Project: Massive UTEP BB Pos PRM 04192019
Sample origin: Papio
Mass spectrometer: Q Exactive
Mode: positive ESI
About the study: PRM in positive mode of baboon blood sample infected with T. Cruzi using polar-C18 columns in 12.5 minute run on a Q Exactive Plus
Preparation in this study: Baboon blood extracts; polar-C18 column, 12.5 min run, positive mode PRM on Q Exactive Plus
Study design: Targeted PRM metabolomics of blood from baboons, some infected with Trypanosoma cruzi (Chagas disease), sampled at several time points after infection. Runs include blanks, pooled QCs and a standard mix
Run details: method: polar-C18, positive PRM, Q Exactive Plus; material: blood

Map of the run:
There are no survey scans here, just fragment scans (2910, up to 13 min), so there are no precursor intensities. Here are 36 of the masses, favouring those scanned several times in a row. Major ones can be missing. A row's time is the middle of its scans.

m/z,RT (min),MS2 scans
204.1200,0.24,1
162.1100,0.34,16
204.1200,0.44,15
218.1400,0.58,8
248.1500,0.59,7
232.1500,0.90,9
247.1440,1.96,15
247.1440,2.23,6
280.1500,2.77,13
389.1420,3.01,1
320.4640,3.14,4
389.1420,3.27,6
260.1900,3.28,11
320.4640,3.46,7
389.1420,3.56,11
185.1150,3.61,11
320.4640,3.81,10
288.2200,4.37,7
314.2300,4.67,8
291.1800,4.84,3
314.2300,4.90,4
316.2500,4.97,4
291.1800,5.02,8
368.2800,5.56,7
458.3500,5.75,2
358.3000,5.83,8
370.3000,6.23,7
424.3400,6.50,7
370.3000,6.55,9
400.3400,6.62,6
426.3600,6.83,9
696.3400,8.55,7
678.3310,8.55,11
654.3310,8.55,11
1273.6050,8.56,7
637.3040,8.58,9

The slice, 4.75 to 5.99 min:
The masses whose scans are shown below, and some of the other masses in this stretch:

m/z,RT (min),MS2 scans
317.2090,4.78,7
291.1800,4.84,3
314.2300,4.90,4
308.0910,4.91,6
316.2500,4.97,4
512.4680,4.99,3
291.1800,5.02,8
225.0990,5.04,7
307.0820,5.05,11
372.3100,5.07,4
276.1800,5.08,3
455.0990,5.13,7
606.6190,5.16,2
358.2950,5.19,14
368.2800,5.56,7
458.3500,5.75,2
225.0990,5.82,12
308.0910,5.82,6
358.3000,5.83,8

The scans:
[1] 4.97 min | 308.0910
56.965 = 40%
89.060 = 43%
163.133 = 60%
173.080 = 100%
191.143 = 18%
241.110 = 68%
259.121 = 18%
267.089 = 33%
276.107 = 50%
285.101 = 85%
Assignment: Small ions: 89.060 C4H9O2+. No formula scored well. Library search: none.

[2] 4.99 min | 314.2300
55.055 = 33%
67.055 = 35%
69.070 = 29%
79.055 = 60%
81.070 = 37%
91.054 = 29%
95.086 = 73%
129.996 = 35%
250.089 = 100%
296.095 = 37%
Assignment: Ion formula probably C17H32NO4+. Confidence 0.73.
Peak assignments: 55.055 = C4H7+ | 67.055 = C5H7+ | 69.070 = C5H9+ | 79.055 = C6H7+ | 81.070 = C6H9+ | 91.054 = C7H7+ | 95.086 = C7H11+

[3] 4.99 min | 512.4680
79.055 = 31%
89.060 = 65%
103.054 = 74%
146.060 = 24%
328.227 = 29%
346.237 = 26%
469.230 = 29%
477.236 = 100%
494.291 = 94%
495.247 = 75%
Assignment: Small ions: 89.060 C4H9O2+, 79.055 C6H7+. No formula scored well. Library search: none.

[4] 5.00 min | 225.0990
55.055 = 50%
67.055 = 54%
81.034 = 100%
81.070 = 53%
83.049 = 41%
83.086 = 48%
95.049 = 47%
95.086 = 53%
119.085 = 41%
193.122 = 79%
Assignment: Small ions: 95.086 C7H11+, 83.086 C6H11+, 81.070 C6H9+, 67.055 C5H7+, 55.055 C4H7+. No formula scored well. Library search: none.

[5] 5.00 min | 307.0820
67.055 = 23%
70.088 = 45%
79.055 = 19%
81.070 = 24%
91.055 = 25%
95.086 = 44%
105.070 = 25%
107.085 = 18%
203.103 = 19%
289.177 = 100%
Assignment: Ion formula probably C16H11N4O3+. This spectrum alone may not be enough to confirm it.

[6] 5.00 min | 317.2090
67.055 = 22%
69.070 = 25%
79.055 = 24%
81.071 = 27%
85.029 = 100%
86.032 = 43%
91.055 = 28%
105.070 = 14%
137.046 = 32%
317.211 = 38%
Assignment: C20H29O3+; most likely C20H28O3 as [M+H]+. No structure assigned. Confidence 0.76.
Peak assignments: 67.055 = C5H7+ | 69.070 = C5H9+ | 79.055 = C6H7+ | 81.071 = C6H9+ | 85.029 = C4H5O2+ | 91.055 = C7H7+ | 105.070 = C8H9+ | 317.211 = C20H29O3+ precursor

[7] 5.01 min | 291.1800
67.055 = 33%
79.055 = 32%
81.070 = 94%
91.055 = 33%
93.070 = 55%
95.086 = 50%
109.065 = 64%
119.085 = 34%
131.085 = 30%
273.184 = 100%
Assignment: Ion formula probably C14H27O6+. Confidence 0.58.
Peak assignments: 67.055 = C5H7+ | 79.055 = C6H7+ | 81.070 = C6H9+ | 91.055 = C7H7+ | 93.070 = C7H9+ | 95.086 = C7H11+ | 109.065 = C7H9O+ | 119.085 = C9H11+ | 131.085 = C10H11+

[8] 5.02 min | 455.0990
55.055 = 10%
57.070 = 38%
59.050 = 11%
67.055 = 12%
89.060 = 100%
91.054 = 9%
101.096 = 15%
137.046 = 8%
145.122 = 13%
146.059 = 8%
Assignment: Small ions: 89.060 C4H9O2+, 67.055 C5H7+, 59.050 C3H7O+, 57.070 C4H9+, 55.055 C4H7+. No formula scored well. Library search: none.

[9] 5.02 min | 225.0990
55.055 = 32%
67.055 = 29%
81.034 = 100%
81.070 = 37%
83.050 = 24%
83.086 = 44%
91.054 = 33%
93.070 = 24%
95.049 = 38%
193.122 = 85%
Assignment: Small ions: 93.070 C7H9+, 91.054 C7H7+, 83.086 C6H11+, 81.070 C6H9+, 67.055 C5H7+, 55.055 C4H7+. No formula scored well. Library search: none.

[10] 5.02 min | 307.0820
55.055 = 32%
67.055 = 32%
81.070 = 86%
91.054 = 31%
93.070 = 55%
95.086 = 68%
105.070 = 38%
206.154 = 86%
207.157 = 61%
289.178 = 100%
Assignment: Ion formula probably C16H11N4O3+. This spectrum alone may not be enough to confirm it.

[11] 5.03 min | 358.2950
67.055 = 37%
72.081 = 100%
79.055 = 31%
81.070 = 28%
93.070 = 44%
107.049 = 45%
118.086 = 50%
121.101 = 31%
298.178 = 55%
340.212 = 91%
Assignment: Ion formula probably C20H40NO4+. A better scan would help confirm this. Confidence 0.78.
Peak assignments: 67.055 = C5H7+ | 79.055 = C6H7+ | 81.070 = C6H9+ | 93.070 = C7H9+ | 107.049 = C7H7O+ | 121.101 = C9H13+

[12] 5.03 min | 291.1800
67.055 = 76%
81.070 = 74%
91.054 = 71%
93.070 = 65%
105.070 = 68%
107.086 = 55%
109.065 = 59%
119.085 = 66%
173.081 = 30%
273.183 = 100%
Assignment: Small ions: 107.086 C8H11+, 93.070 C7H9+, 91.054 C7H7+, 81.070 C6H9+, 67.055 C5H7+. No formula scored well. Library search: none.

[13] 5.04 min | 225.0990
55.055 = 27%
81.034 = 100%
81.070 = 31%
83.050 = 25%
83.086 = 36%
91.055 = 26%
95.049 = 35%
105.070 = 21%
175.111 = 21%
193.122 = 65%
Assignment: Small ions: 105.070 C8H9+, 91.055 C7H7+, 83.086 C6H11+, 81.070 C6H9+, 55.055 C4H7+. No formula scored well. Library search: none.

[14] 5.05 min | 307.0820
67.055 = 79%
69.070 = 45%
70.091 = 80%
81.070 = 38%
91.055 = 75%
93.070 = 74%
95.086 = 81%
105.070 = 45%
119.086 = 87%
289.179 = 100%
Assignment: Ion formula probably C16H11N4O3+. This spectrum alone may not be enough to confirm it.

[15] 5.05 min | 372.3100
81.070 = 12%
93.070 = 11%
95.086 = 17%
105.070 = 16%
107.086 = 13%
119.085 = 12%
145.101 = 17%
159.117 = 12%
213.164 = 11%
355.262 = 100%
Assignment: Ion formula C21H42NO4+; adduct and structure open. A better scan would help confirm this. Confidence 0.97.
Structure candidates for C21H38O4 [M+NH4]+, most likely first: 0.11 Rioprostil, CCCCC(C)(O)CC=CC1C(O)CC(=O)C1CCCCCCCO | 0.89 something else
Peak assignments: 81.070 = C6H9+ | 93.070 = C7H9+ | 95.086 = C7H11+ | 105.070 = C8H9+ | 107.086 = C8H11+ | 119.085 = C9H11+ | 145.101 = C11H13+ | 159.117 = C12H15+

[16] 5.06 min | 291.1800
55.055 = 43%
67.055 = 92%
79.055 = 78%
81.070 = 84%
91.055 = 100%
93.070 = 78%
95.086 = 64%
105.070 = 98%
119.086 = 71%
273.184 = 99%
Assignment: Small ions: 105.070 C8H9+, 95.086 C7H11+, 93.070 C7H9+, 91.055 C7H7+, 81.070 C6H9+, 79.055 C6H7+, 67.055 C5H7+, 55.055 C4H7+. No formula scored well. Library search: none.

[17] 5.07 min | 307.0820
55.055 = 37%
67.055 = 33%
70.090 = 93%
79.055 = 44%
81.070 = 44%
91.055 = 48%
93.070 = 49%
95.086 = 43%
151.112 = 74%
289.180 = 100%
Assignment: Ion formula probably C16H11N4O3+. This spectrum alone may not be enough to confirm it.

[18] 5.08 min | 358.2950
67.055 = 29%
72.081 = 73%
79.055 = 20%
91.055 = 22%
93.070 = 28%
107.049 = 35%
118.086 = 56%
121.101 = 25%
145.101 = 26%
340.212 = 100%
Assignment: Ion formula probably C20H40NO4+. A better scan would help confirm this. Confidence 0.77.
Peak assignments: 67.055 = C5H7+ | 79.055 = C6H7+ | 91.055 = C7H7+ | 93.070 = C7H9+ | 107.049 = C7H7O+ | 121.101 = C9H13+ | 145.101 = C11H13+

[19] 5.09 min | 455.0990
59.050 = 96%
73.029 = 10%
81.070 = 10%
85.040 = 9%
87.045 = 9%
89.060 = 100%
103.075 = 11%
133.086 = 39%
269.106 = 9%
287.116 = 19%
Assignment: Small ions: 89.060 C4H9O2+, 87.045 C4H7O2+, 85.040 C3H5N2O+, 81.070 C6H9+, 73.029 C3H5O2+, 59.050 C3H7O+. No formula scored well. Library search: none.

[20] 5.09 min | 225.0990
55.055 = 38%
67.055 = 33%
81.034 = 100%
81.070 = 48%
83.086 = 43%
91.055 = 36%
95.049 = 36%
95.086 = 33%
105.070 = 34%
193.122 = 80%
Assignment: Small ions: 105.070 C8H9+, 95.086 C7H11+, 91.055 C7H7+, 83.086 C6H11+, 81.070 C6H9+, 67.055 C5H7+, 55.055 C4H7+. No formula scored well. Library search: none.

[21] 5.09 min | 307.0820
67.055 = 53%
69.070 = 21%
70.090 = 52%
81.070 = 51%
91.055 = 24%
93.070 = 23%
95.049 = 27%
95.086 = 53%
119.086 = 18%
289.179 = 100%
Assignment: Ion formula probably C16H11N4O3+. This spectrum alone may not be enough to confirm it.

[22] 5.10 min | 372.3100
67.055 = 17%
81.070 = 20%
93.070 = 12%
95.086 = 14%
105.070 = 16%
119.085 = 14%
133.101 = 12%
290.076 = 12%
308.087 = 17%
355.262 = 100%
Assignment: Ion formula C21H42NO4+; adduct and structure open. A better scan would help confirm this. Confidence 0.96.
Structure candidates for C21H38O4 [M+NH4]+, most likely first: 0.11 Rioprostil, CCCCC(C)(O)CC=CC1C(O)CC(=O)C1CCCCCCCO | 0.89 something else
Peak assignments: 67.055 = C5H7+ | 81.070 = C6H9+ | 93.070 = C7H9+ | 95.086 = C7H11+ | 105.070 = C8H9+ | 119.085 = C9H11+ | 133.101 = C10H13+

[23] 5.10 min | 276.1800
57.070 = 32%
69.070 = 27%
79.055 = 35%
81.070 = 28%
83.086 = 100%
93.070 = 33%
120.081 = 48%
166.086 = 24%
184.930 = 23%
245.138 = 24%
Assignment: Ion formula C13H26NO5+; adduct and structure open. A better scan would help confirm this. Confidence 0.98.
Peak assignments: 57.070 = C4H9+ | 69.070 = C5H9+ | 79.055 = C6H7+ | 81.070 = C6H9+ | 83.086 = C6H11+ | 93.070 = C7H9+ | 245.138 = C12H21O5+ loss of CH5N

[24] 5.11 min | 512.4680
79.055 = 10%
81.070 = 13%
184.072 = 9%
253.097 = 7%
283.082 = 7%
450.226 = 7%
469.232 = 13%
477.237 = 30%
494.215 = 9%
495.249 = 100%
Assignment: Small ions: 81.070 C6H9+, 79.055 C6H7+. No formula scored well. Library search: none.

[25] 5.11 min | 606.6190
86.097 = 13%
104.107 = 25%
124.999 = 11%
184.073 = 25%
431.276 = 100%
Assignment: Small ions: 104.107 C5H14NO+, 86.097 C5H12N+. No formula scored well. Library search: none.

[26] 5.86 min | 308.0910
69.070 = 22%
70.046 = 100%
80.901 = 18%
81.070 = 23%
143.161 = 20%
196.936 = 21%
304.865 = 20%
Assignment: Ion formula probably C16H15NNaO4+. This ion alone may not settle the call.

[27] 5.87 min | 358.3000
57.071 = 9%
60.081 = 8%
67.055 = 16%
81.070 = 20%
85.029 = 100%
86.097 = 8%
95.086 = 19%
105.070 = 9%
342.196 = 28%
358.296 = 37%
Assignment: Small ions: 105.070 C8H9+, 95.086 C7H11+, 86.097 C5H12N+, 85.029 C4H5O2+, 81.070 C6H9+, 67.055 C5H7+, 60.081 C3H10N+, 57.071 C4H9+. No formula scored well. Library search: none.

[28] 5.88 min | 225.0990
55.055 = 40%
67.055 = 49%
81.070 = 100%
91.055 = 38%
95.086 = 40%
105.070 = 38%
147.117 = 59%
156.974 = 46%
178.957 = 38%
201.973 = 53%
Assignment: Small ions: 95.086 C7H11+, 91.055 C7H7+, 81.070 C6H9+, 67.055 C5H7+, 55.055 C4H7+. No formula scored well. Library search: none.

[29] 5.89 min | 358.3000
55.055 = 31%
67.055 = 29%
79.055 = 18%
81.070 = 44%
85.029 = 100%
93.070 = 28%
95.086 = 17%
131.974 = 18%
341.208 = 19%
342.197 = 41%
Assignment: Small ions: 95.086 C7H11+, 93.070 C7H9+, 85.029 C4H5O2+, 81.070 C6H9+, 79.055 C6H7+, 67.055 C5H7+, 55.055 C4H7+. No formula scored well. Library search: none.

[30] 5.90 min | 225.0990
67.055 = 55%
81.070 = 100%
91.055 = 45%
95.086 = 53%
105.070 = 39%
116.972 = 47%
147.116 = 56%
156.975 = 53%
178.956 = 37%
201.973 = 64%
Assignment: Small ions: 91.055 C7H7+, 81.070 C6H9+, 67.055 C5H7+. No formula scored well. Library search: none.

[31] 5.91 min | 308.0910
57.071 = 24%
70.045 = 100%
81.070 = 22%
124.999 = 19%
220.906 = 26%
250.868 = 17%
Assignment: Small ions: 81.070 C6H9+, 57.071 C4H9+. No formula scored well. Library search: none.

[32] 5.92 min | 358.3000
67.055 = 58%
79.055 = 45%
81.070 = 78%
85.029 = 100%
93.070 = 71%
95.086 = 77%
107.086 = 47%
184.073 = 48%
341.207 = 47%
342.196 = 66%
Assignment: Small ions: 95.086 C7H11+, 93.070 C7H9+, 85.029 C4H5O2+, 81.070 C6H9+, 79.055 C6H7+, 67.055 C5H7+. No formula scored well. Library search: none.

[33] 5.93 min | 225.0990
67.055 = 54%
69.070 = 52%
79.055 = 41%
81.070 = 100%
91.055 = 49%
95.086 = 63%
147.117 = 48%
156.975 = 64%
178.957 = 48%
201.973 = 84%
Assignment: Small ions: 95.086 C7H11+, 91.055 C7H7+, 81.070 C6H9+, 79.055 C6H7+, 69.070 C5H9+, 67.055 C5H7+. No formula scored well. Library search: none.

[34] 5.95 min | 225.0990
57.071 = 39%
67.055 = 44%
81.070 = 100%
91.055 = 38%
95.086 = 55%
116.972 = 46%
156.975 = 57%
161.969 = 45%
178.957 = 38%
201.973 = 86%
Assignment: Small ions: 95.086 C7H11+, 91.055 C7H7+, 81.070 C6H9+, 67.055 C5H7+, 57.071 C4H9+. No formula scored well. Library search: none.

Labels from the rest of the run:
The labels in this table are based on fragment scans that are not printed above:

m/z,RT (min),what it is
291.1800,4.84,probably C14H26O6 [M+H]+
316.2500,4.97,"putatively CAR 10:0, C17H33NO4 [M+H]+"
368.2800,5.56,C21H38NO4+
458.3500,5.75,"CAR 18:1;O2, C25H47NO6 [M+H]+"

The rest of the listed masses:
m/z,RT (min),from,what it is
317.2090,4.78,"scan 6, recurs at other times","probably C20H28O3 [M+H]+ (perhaps background, or a peak's tail)"
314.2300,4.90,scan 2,tentatively C17H32NO4+
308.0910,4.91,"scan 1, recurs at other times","unassigned (perhaps background, or a peak's tail)"
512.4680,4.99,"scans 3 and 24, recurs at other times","unassigned (perhaps background, or a peak's tail)"
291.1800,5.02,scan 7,tentatively C14H27O6+
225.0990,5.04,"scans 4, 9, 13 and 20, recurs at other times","unassigned (perhaps background, or a peak's tail)"
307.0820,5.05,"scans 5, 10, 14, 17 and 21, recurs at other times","tentatively C16H11N4O3+ (perhaps background, or a peak's tail)"
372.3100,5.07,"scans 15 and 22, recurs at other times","probably C21H42NO4+ (perhaps background, or a peak's tail)"
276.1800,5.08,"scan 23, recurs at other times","probably C13H26NO5+ (perhaps background, or a peak's tail)"
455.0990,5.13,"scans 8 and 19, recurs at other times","unassigned (perhaps background, or a peak's tail)"
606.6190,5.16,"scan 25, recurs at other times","unassigned (perhaps background, or a peak's tail)"
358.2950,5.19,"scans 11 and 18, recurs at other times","tentatively C20H40NO4+ (perhaps background, or a peak's tail)"
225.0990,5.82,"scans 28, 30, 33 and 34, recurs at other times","unassigned (perhaps background, or a peak's tail)"
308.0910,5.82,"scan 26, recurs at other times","tentatively C16H15NNaO4+ (perhaps background, or a peak's tail)"
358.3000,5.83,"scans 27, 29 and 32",unassigned